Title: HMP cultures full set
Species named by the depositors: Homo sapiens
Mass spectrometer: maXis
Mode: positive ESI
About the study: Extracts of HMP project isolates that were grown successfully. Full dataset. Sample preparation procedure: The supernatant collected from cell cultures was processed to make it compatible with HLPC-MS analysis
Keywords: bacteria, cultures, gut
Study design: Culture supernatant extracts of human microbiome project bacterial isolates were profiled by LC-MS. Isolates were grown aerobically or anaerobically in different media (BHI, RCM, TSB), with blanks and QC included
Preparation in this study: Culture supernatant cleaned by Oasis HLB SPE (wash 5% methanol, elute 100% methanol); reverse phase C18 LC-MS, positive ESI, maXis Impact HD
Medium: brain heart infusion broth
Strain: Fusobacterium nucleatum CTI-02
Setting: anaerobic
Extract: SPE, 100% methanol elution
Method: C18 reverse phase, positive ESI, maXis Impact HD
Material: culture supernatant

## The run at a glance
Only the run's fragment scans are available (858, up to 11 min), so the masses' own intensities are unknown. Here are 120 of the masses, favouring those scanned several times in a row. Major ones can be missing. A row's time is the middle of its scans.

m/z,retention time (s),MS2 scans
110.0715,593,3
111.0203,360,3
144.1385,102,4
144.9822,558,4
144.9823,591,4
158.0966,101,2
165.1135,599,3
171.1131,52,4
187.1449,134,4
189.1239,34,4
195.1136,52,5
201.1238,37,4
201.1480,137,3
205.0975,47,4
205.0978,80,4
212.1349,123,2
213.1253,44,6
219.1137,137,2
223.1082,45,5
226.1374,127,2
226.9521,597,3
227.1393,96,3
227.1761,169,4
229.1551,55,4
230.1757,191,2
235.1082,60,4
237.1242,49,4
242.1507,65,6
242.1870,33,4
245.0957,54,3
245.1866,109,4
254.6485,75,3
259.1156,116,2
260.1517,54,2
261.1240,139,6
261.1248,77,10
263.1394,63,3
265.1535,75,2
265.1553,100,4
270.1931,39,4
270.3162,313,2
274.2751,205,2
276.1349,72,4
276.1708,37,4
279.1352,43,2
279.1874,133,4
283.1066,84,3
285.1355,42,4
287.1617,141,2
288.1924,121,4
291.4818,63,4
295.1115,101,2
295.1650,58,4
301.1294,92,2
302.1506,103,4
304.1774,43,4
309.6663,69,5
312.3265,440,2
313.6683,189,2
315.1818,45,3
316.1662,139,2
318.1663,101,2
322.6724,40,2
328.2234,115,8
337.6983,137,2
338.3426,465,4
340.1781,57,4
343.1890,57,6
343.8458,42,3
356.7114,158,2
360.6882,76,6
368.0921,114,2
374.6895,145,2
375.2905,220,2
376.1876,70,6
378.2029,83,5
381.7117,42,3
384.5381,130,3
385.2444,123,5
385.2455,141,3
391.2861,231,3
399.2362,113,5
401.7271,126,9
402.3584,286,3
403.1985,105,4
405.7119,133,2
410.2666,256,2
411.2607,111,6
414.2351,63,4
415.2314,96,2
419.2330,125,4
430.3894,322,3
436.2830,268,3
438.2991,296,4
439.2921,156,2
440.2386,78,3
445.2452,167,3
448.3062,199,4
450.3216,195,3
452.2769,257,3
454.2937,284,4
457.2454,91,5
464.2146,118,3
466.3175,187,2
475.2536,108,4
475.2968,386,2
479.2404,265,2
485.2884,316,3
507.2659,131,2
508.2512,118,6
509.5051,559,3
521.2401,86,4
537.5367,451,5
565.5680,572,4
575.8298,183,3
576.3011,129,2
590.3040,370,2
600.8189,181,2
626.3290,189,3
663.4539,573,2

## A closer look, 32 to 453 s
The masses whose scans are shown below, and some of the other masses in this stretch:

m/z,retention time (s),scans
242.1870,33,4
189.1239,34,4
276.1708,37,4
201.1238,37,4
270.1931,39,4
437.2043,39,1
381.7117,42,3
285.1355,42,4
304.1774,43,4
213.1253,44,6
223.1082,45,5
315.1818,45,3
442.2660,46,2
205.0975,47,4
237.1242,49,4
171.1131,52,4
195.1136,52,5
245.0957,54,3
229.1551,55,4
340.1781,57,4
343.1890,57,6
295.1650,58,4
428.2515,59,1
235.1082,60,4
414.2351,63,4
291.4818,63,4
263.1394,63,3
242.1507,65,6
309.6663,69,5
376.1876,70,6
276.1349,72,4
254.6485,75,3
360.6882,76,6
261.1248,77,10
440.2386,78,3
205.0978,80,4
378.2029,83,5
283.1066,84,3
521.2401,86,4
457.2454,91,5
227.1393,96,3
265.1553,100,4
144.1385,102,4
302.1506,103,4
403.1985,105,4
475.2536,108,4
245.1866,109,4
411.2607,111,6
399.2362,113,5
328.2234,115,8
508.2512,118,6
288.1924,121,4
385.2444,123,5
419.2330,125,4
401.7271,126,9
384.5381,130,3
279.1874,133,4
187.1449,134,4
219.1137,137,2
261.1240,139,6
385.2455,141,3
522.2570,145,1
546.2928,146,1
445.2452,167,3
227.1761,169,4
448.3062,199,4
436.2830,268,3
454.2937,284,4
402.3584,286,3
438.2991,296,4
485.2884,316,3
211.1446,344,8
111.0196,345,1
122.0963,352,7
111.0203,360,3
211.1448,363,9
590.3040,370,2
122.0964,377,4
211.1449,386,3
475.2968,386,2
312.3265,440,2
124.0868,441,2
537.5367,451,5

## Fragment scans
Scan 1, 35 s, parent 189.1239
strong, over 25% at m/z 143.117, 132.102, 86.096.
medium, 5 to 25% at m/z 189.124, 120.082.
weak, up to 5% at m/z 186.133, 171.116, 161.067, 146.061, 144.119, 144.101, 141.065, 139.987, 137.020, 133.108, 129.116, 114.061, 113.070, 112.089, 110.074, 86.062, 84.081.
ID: Ion C8H17N2O3+, likely [M+H]+ of C8H16N2O3; structure open. (p = 0.94).
Candidates for C8H16N2O3 [M+H]+, with the chance of each:
- 15% Gly-Ile, CCC(C)C(NC(=O)CN)C(=O)O
- 12% Gly-Leu, CC(C)CC(NC(=O)CN)C(=O)O
- 73% something else
Assigned peaks:
- m/z 189.124 precursor
- m/z 143.117 C7H15N2O+ (loss of CH2O2)
- m/z 132.102 C6H14NO2+ (loss of C2H3NO)
- m/z 86.096 C5H12N+

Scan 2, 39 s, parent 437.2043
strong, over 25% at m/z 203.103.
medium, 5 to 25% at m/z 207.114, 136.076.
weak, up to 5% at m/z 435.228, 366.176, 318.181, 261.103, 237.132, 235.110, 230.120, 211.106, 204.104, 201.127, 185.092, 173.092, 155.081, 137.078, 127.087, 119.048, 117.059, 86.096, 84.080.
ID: Ion C20H29N4O7+, likely [M+H]+ of C20H28N4O7; structure open. (p = 0.91).
Candidates for C20H28N4O7 [M+H]+, with the chance of each:
- 21% CC(N)C(=O)NC(Cc1ccc(O)cc1)C(=O)N1CCCC1C(=O)NC(CO)C(=O)O (in silico)
- 79% something else
Assigned peaks:
- m/z 207.114 C11H15N2O2+
- m/z 203.103 C8H15N2O4+
- m/z 136.076 C8H10NO+

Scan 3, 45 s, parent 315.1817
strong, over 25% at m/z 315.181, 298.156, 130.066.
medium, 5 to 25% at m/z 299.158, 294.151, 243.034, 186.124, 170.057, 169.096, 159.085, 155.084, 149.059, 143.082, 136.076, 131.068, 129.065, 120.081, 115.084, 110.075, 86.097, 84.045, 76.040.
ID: Ion C17H23N4O2+, likely [M+H]+ of C17H22N4O2; structure open. (p = 0.79).
Assigned peaks:
- m/z 298.156 C17H20N3O2+ (loss of NH3)
- m/z 186.124 C8H16N3O2+
- m/z 170.057 C9H6N4+•
- m/z 169.096 C8H13N2O2+
- m/z 155.084 C12H11+
- m/z 143.082 C6H11N2O2+
- m/z 136.076 C8H10NO+
- m/z 130.066 C9H8N+
- m/z 129.065 C5H9N2O2+
- m/z 86.097 C5H12N+
- m/z 84.045 C4H6NO+
- m/z 76.040 C2H6NO2+

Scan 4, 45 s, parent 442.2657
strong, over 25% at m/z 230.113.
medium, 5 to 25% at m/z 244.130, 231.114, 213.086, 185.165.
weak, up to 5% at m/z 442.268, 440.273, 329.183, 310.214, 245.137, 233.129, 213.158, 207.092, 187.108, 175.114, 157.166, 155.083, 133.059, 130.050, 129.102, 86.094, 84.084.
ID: Ion C20H36N5O6+, likely [M+H]+ of C20H35N5O6; structure open. (p = 0.95).
Candidates for C20H35N5O6 [M+H]+, with the chance of each:
- 10% CCC(C)C(N)C(=O)NC(C(=O)N1CCCC1C(=O)NC(CC(N)=O)C(=O)O)C(C)C (in silico)
- 7% CC(C)CC(N)C(=O)NC(C(=O)N1CCCC1C(=O)NC(CC(N)=O)C(=O)O)C(C)C (in silico)
- 83% something else
Assigned peaks:
- m/z 442.268 precursor
- m/z 244.130 C10H18N3O4+
- m/z 230.113 C9H16N3O4+
- m/z 213.086 C9H13N2O4+
- m/z 185.165 C10H21N2O+

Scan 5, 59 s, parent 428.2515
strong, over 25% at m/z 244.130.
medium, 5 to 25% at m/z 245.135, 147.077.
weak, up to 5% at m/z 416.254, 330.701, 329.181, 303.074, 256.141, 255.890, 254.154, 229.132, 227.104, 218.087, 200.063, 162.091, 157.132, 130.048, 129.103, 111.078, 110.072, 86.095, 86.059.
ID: Ion C19H34N5O6+, likely [M+H]+ of C19H33N5O6; structure open. (p = 0.96).
Candidates for C19H33N5O6 [M+H]+, with the chance of each:
- 14% CCC(C)C(NC(=O)C(C)N)C(=O)N1CCCC1C(=O)NC(CCC(N)=O)C(=O)O (in silico)
- 9% CC(C)CC(NC(=O)C(C)N)C(=O)N1CCCC1C(=O)NC(CCC(N)=O)C(=O)O (in silico)
- 77% something else
Assigned peaks:
- m/z 244.130 C10H18N3O4+
- m/z 147.077 C5H11N2O3+

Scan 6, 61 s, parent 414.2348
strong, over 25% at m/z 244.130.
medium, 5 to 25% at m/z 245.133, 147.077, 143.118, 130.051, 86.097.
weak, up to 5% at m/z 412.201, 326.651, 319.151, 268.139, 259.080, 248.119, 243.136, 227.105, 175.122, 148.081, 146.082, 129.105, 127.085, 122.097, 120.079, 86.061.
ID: Ion C18H32N5O6+, likely [M+H]+ of C18H31N5O6; structure open. (p = 0.94).
Candidates for C18H31N5O6 [M+H]+, with the chance of each:
- 11% CCC(C)C(NC(=O)CN)C(=O)N1CCCC1C(=O)NC(CCC(N)=O)C(=O)O (in silico)
- 5% CC(C)CC(NC(=O)CN)C(=O)N1CCCC1C(=O)NC(CCC(N)=O)C(=O)O (in silico)
- 84% something else
Assigned peaks:
- m/z 244.130 C10H18N3O4+
- m/z 147.077 C5H11N2O3+
- m/z 143.118 C7H15N2O+
- m/z 130.051 C5H8NO3+
- m/z 86.097 C5H12N+

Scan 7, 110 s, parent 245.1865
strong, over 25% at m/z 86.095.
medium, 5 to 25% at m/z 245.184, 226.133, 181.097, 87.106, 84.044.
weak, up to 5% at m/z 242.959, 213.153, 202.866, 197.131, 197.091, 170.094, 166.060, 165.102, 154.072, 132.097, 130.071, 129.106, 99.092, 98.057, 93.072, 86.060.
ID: Ion C12H25N2O3+, likely [M+H]+ of C12H24N2O3; structure open. (p = 0.90).
Candidates for C12H24N2O3 [M+H]+, with the chance of each:
- 11% Leucylleucine, CC(C)CC(N)C(=O)NC(CC(C)C)C(=O)O
- 11% H-Leu-Ile-OH, CCC(C)C(NC(=O)C(N)CC(C)C)C(=O)O
- 5% H-Ile-Leu-OH, CCC(C)C(N)C(=O)NC(CC(C)C)C(=O)O
- 5% 2-[[(2S)-2-amino-4-methylpentanoyl]amino]hexanoic acid, CCCCC(NC(=O)C(N)CC(C)C)C(=O)O
- 68% something else
Assigned peaks:
- m/z 245.184 precursor
- m/z 165.102 C9H13N2O+
- m/z 99.092 C5H11N2+
- m/z 86.095 C5H12N+
- m/z 84.044 C4H6NO+

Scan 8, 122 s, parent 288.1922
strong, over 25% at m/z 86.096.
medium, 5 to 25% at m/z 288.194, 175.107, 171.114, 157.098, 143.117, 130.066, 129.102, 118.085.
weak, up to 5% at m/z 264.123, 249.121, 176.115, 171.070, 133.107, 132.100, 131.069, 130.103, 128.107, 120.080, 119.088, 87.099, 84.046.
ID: Ion C13H26N3O4+, likely [M+H]+ of C13H25N3O4; structure open. (p = 0.99).
Candidates for C13H25N3O4 [M+H]+, with the chance of each:
- 10% Gly-Val-Leu, CC(C)CC(NC(=O)C(NC(=O)CN)C(C)C)C(=O)O
- 8% Gly-Leu-Val, CC(C)CC(NC(=O)CN)C(=O)NC(C(=O)O)C(C)C
- 7% Leu-Gly-Val, CC(C)CC(N)C(=O)NCC(=O)NC(C(=O)O)C(C)C
- 6% Gly-Ile-Val, CCC(C)C(NC(=O)CN)C(=O)NC(C(=O)O)C(C)C
- 5% Gly-Val-Ile, CCC(C)C(NC(=O)C(NC(=O)CN)C(C)C)C(=O)O
- 64% something else
Assigned peaks:
- m/z 288.194 precursor
- m/z 175.107 C7H15N2O3+
- m/z 171.114 C8H15N2O2+
- m/z 157.098 C7H13N2O2+
- m/z 143.117 C7H15N2O+
- m/z 130.066 C9H8N+
- m/z 129.102 C6H13N2O+
- m/z 118.085 C5H12NO2+
- m/z 86.096 C5H12N+

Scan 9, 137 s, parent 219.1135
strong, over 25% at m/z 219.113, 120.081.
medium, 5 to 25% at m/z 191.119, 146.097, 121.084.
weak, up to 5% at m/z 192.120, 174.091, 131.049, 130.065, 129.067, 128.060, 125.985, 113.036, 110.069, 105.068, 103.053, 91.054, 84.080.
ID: The ion is C12H15N2O2+. (p = 1.00).
Candidates for C12H14N2O2 [M+H]+, with the chance of each:
- 46% Cyclo(L-Phe-Ala), CC1NC(=O)C(Cc2ccccc2)NC1=O
- 54% something else
Assigned peaks:
- m/z 219.113 precursor
- m/z 191.119 C11H15N2O+ (loss of CO)
- m/z 174.091 C11H12NO+ (loss of CH3NO)
- m/z 146.097 C10H12N+ (loss of C2H3NO2)

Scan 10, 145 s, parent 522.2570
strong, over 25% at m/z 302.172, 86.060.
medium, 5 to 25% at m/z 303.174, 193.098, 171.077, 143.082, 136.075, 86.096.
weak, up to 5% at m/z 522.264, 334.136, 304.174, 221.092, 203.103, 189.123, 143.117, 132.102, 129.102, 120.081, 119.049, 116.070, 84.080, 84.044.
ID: Ion C24H36N5O8+, likely [M+H]+ of C24H35N5O8; structure open. (p = 0.97).
Candidates for C24H35N5O8 [M+H]+, with the chance of each:
- 6% CC(C)CC(NC(=O)CNC(=O)C1CC(O)CN1C(=O)C(Cc1ccc(O)cc1)NC(=O)CN)C(=O)O (in silico)
- 4% CCC(C)C(NC(=O)CNC(=O)C1CC(O)CN1C(=O)C(Cc1ccc(O)cc1)NC(=O)CN)C(=O)O (in silico)
- 90% something else
Assigned peaks:
- m/z 302.172 C13H24N3O5+
- m/z 193.098 C10H13N2O2+
- m/z 171.077 C7H11N2O3+
- m/z 143.082 C6H11N2O2+
- m/z 136.075 C8H10NO+
- m/z 86.096 C5H12N+
- m/z 86.060 C4H8NO+

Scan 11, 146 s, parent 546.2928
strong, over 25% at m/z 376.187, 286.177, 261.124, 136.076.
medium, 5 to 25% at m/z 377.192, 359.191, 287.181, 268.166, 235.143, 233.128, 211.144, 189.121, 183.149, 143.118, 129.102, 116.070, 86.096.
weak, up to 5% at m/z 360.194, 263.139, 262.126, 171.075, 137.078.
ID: Ion C27H40N5O7+, likely [M+H]+ of C27H39N5O7; structure open. (p = 0.96).
Assigned peaks:
- m/z 376.187 C19H26N3O5+
- m/z 359.191 C15H27N4O6+
- m/z 286.177 C13H24N3O4+
- m/z 268.166 C13H22N3O3+
- m/z 263.139 C14H19N2O3+
- m/z 261.124 C14H17N2O3+
- m/z 235.143 C13H19N2O2+
- m/z 233.128 C13H17N2O2+
- m/z 211.144 C11H19N2O2+
- m/z 183.149 C10H19N2O+
- m/z 143.118 C7H15N2O+
- m/z 136.076 C8H10NO+
- m/z 129.102 C6H13N2O+
- m/z 116.070 C5H10NO2+
- m/z 86.096 C5H12N+

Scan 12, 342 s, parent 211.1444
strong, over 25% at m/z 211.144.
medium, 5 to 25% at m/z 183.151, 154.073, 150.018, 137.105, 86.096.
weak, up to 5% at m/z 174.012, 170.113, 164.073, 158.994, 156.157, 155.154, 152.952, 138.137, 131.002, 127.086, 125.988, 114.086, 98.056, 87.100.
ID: Ion C11H19N2O2+, likely [M+H]+ of C11H18N2O2; structure open.

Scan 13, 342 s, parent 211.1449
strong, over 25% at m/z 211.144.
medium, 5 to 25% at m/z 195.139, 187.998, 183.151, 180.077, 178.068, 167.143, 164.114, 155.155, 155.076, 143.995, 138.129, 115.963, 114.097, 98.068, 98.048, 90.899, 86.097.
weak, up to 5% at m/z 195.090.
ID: Tentative composition C11H19N2O2+.

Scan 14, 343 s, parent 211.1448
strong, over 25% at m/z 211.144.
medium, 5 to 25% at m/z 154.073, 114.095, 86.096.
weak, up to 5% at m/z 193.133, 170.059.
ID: Ion C11H19N2O2+, likely [M+H]+ of C11H18N2O2; structure open. (p = 0.88).
Candidates for C11H18N2O2 [M+H]+, with the chance of each:
- 7% Cyclo(proline-leucine), CC(C)CC1NC(=O)C2CCCN2C1=O
- 4% CCCCC1NC(=O)C2CCCN2C1=O
- 89% something else
Assigned peaks:
- m/z 211.144 precursor
- m/z 193.133 C11H17N2O+ (loss of H2O)
- m/z 154.073 C7H10N2O2+•
- m/z 86.096 C5H12N+

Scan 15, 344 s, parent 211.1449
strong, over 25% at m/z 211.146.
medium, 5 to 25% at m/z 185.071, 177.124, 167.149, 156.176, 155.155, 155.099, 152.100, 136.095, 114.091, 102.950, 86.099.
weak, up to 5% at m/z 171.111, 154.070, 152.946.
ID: The ion is C11H19N2O2+. This scan alone may not settle the call.

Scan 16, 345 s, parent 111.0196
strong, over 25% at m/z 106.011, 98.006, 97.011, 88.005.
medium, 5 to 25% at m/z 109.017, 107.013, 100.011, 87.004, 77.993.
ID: The ion is C2H8O3P+. This scan alone may not settle the call. Some main peaks are unassigned, so the spectrum may be mixed.

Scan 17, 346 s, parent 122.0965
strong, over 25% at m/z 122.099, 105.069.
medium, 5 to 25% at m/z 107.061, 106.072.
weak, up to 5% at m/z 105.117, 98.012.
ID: Tentative composition C8H12N+. This scan alone may not settle the call. (p = 0.77).
Assigned peaks:
- m/z 105.069 C8H9+ (loss of NH3)

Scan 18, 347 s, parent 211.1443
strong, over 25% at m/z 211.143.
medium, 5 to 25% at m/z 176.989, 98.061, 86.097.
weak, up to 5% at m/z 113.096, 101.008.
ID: Ion C11H19N2O2+, likely [M+H]+ of C11H18N2O2; structure open. (p = 0.89).
Assigned peaks:
- m/z 211.143 precursor
- m/z 113.096 C7H13O+ (loss of C4H6N2O)
- m/z 98.061 C5H8NO+
- m/z 86.097 C5H12N+

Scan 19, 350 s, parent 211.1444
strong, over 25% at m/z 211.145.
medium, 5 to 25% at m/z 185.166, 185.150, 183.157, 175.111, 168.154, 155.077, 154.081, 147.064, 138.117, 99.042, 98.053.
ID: The ion is C11H19N2O2+. This scan alone may not settle the call.

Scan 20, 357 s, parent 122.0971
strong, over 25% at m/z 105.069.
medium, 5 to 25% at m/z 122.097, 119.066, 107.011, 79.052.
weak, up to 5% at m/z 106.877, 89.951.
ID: Tentative composition C8H12N+. (p = 0.85).
Assigned peaks:
- m/z 122.097 precursor
- m/z 105.069 C8H9+ (loss of NH3)

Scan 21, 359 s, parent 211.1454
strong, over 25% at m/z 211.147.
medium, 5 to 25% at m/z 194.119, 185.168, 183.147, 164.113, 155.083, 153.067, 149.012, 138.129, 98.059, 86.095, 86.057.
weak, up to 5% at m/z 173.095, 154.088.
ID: Losses from the precursor: NH3 to 194.119, C4H8 to 155.083. No formula scored well. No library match.

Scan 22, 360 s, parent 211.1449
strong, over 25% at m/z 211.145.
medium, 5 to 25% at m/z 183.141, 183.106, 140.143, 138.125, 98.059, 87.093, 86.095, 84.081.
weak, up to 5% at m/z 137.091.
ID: The ion is C11H19N2O2+. This scan alone may not settle the call.

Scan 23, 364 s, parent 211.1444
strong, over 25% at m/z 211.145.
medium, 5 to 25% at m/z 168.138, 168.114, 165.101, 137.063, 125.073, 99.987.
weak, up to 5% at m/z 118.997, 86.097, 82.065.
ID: Ion C11H19N2O2+, likely [M+H]+ of C11H18N2O2; structure open. (p = 0.73).
Candidates for C11H18N2O2 [M+H]+, with the chance of each:
- 12% 1,6-diisocyanato-2,4,4-trimethylhexane, CC(CN=C=O)CC(C)(C)CCN=C=O
- 88% something else
Assigned peaks:
- m/z 211.145 precursor
- m/z 168.138 C10H18NO+ (loss of HNCO)
- m/z 165.101 C9H13N2O+ (loss of C2H6O)
- m/z 86.097 C5H12N+
- m/z 82.065 C5H8N+

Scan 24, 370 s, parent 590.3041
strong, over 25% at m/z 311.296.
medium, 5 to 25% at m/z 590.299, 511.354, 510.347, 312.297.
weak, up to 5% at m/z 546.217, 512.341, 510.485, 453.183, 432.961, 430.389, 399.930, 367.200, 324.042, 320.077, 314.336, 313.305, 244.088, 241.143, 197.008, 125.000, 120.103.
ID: Tentative composition C25H52NO10S2+. (p = 0.67).
Candidates for C25H52NO10S2 [M]+, with the chance of each:
- 16% CCCCCCCCCCCCCCCCCC(=O)OCC[N+](C)(CCOS(=O)(=O)O)CCOS(=O)(=O)O (in silico)
- 84% something else
Assigned peaks:
- m/z 590.299 precursor
- m/z 510.347 C25H52NO7S+ (loss of SO3)
- m/z 311.296 C20H39O2+

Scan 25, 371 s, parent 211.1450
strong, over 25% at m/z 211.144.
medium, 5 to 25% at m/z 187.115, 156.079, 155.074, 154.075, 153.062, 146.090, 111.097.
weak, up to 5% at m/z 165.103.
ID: Ion C11H19N2O2+, likely [M+H]+ of C11H18N2O2; structure open.

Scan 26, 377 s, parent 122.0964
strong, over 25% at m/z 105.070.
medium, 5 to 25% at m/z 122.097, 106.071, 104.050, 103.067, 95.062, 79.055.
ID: The ion is C8H12N+. (p = 0.98). Likely class: Benzene and substituted derivatives. This scan alone may not settle the call.
Assigned peaks:
- m/z 122.097 precursor
- m/z 105.070 C8H9+ (loss of NH3)

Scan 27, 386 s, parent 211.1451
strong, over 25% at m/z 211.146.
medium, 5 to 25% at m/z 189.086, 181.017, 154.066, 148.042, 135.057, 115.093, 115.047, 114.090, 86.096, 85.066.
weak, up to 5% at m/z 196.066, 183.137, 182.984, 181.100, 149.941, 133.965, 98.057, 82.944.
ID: By mass alone: 86.096 C5H12N+, 85.066 C5H9O+. No formula scored well. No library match.

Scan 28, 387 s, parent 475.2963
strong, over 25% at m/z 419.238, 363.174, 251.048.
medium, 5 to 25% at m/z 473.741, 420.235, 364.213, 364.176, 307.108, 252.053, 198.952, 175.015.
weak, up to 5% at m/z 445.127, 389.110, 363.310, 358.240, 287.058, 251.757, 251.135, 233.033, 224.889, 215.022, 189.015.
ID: Ion C28H44O4P+, likely [M+H]+ of C28H43O4P; structure open. (p = 0.86).
Assigned peaks:
- m/z 363.174 C20H28O4P+
- m/z 307.108 C16H20O4P+
- m/z 175.015 C6H8O4P+

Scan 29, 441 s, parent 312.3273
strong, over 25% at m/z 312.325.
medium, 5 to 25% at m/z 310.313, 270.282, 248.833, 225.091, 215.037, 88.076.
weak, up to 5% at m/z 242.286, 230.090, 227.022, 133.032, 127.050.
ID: Tentative composition C20H42NO+.

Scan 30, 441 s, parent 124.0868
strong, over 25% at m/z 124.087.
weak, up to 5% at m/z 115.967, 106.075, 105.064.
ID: Ion C6H10N3+, likely [M+H]+ of C6H9N3; structure open.

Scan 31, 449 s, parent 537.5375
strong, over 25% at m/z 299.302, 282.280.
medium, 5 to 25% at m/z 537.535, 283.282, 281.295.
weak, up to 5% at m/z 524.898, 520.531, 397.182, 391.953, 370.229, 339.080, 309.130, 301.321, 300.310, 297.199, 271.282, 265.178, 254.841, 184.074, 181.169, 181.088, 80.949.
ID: Tentatively N-[2-(hexadecanoylamino)ethyl]hexadecanamide, CCCCCCCCCCCCCCCC(=O)NCCNC(=O)CCCCCCCCCCCCCCC or a related isomer (C34H68N2O2, [M+H]+). This scan alone may not settle the call. (p = 0.63).
Assigned peaks:
- m/z 537.535 precursor
- m/z 282.280 C18H36NO+
- m/z 281.295 C18H37N2+

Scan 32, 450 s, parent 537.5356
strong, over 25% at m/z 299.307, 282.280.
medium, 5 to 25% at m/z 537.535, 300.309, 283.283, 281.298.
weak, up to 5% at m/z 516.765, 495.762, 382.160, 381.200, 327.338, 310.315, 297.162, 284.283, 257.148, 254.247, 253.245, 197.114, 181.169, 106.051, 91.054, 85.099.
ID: Tentatively N-[2-(hexadecanoylamino)ethyl]hexadecanamide, CCCCCCCCCCCCCCCC(=O)NCCNC(=O)CCCCCCCCCCCCCCC or a related isomer (C34H68N2O2, [M+H]+). This scan alone may not settle the call. (p = 0.63).
Assigned peaks:
- m/z 537.535 precursor
- m/z 299.307 C18H39N2O+
- m/z 282.280 C18H36NO+

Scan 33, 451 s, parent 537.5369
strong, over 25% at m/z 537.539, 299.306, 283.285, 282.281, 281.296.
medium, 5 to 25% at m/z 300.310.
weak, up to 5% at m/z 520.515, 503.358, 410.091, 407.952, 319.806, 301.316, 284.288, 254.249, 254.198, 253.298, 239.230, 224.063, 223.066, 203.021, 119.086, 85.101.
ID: Tentatively N-[2-(hexadecanoylamino)ethyl]hexadecanamide, CCCCCCCCCCCCCCCC(=O)NCCNC(=O)CCCCCCCCCCCCCCC or a related isomer (C34H68N2O2, [M+H]+). (p = 0.67).
Assigned peaks:
- m/z 537.539 precursor
- m/z 299.306 C18H39N2O+
- m/z 282.281 C18H36NO+
- m/z 281.296 C18H37N2+

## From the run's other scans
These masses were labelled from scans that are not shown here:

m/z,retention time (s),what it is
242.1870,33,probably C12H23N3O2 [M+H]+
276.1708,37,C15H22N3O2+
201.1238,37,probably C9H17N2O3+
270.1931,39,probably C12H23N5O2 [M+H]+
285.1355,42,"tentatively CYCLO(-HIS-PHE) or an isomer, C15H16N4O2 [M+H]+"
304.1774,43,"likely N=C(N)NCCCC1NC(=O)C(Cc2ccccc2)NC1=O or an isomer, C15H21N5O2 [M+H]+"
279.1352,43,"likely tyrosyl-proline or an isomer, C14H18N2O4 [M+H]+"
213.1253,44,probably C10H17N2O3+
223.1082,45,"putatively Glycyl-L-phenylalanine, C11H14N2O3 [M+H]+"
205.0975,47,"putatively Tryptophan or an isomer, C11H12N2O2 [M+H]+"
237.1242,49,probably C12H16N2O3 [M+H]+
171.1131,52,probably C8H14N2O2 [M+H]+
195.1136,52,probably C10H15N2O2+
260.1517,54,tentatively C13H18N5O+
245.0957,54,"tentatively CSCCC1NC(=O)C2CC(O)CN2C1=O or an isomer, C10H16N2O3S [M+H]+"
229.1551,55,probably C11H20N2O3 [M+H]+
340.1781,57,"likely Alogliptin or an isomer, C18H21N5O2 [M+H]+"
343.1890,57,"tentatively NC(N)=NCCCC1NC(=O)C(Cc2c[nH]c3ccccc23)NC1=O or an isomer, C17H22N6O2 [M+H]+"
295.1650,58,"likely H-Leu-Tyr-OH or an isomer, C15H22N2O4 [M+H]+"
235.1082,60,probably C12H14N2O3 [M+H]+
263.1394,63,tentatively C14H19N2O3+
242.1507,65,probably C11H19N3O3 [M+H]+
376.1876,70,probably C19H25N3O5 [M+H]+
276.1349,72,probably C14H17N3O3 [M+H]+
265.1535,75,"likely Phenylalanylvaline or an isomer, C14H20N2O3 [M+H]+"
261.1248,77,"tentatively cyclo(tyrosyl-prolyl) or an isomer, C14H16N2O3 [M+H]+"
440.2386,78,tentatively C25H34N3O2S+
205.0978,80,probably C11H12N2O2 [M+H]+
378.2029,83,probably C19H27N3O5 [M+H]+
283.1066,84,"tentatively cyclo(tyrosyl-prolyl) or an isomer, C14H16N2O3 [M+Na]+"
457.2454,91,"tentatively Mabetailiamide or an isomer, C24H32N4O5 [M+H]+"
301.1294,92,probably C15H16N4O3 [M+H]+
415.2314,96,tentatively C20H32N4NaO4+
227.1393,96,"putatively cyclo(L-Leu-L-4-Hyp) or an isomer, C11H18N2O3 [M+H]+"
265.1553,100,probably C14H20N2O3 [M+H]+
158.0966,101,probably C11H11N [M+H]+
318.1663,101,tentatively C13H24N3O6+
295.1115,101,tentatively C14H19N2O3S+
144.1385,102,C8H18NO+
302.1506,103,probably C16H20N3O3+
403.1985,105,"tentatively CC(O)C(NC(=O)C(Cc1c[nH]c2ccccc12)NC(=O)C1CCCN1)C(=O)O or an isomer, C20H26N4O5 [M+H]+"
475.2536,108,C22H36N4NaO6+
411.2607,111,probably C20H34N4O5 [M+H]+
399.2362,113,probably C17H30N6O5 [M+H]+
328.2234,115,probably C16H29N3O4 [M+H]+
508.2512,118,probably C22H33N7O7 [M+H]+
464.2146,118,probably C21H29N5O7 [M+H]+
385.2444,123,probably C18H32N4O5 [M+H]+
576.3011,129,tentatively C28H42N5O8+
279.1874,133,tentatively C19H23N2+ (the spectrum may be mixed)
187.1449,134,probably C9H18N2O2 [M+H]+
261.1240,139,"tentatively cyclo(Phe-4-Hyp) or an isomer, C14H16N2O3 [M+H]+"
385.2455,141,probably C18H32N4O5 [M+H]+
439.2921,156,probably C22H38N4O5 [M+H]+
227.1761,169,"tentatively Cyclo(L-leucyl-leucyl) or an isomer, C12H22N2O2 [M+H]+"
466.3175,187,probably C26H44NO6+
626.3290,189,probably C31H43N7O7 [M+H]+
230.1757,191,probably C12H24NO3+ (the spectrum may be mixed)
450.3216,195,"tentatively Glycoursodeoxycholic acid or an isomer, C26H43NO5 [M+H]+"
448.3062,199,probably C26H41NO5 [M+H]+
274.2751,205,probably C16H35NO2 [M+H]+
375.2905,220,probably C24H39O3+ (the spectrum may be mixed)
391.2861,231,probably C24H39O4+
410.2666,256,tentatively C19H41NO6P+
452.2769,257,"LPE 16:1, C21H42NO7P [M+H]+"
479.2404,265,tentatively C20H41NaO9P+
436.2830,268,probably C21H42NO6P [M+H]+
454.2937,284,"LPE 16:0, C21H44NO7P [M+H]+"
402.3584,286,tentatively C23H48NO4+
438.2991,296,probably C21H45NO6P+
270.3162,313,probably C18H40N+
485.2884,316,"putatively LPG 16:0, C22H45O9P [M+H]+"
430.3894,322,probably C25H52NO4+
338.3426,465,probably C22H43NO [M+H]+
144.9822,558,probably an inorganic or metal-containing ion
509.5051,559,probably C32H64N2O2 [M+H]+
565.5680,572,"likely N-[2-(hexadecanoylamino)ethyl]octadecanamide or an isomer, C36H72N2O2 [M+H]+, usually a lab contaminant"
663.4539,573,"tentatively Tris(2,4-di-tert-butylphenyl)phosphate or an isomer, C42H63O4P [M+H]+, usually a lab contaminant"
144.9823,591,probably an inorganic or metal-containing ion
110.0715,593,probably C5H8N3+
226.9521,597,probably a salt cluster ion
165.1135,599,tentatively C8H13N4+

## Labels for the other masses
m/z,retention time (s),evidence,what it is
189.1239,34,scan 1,probably C8H16N2O3 [M+H]+
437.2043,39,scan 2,probably C20H28N4O7 [M+H]+
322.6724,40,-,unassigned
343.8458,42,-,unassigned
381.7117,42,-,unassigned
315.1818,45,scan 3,probably C17H22N4O2 [M+H]+
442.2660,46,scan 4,probably C20H35N5O6 [M+H]+
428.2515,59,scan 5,probably C19H33N5O6 [M+H]+
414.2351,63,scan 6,probably C18H31N5O6 [M+H]+
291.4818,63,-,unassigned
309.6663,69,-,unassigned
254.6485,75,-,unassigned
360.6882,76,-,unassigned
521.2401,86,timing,probably [2M+H]+ of the molecule that gives 283.1066 (tentatively cyclo(tyrosyl-prolyl) or an isomer)
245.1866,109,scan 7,probably C12H24N2O3 [M+H]+
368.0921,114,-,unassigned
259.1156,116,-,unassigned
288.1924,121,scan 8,probably C13H25N3O4 [M+H]+
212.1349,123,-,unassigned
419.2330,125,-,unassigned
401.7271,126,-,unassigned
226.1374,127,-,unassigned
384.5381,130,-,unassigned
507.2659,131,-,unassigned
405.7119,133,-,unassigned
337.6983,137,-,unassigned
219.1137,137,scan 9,C12H15N2O2+
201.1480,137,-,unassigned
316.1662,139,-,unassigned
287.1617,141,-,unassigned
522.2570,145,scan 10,probably C24H35N5O8 [M+H]+
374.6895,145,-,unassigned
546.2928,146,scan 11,probably C27H39N5O7 [M+H]+
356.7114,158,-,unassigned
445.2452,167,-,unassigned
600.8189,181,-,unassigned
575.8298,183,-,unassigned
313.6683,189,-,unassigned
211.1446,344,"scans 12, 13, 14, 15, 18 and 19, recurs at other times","probably C11H18N2O2 [M+H]+ (perhaps background, or a peak's tail)"
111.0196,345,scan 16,probably C2H8O3P+ (the spectrum may be mixed)
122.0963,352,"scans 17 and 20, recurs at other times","tentatively C8H12N+ (perhaps background, or a peak's tail)"
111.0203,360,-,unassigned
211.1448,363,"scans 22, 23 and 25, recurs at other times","probably C11H18N2O2 [M+H]+ (perhaps background, or a peak's tail)"
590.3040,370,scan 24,tentatively C25H52NO10S2+
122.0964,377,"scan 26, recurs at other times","probably C8H12N+ (perhaps background, or a peak's tail)"
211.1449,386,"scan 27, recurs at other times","unassigned (perhaps background, or a peak's tail)"
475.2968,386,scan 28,probably C28H43O4P [M+H]+
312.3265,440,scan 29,tentatively C20H42NO+
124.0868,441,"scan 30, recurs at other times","probably C6H9N3 [M+H]+ (perhaps background, or a peak's tail)"
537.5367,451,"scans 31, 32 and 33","tentatively N-[2-(hexadecanoylamino)ethyl]hexadecanamide or an isomer, C34H68N2O2 [M+H]+, usually a lab contaminant"

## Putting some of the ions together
- At 84 s, 2 masses probably come from one molecule, tentatively cyclo(tyrosyl-prolyl) or an isomer (C14H16N2O3): 283.1066 [M+Na]+ and 521.2401 [2M+H]+.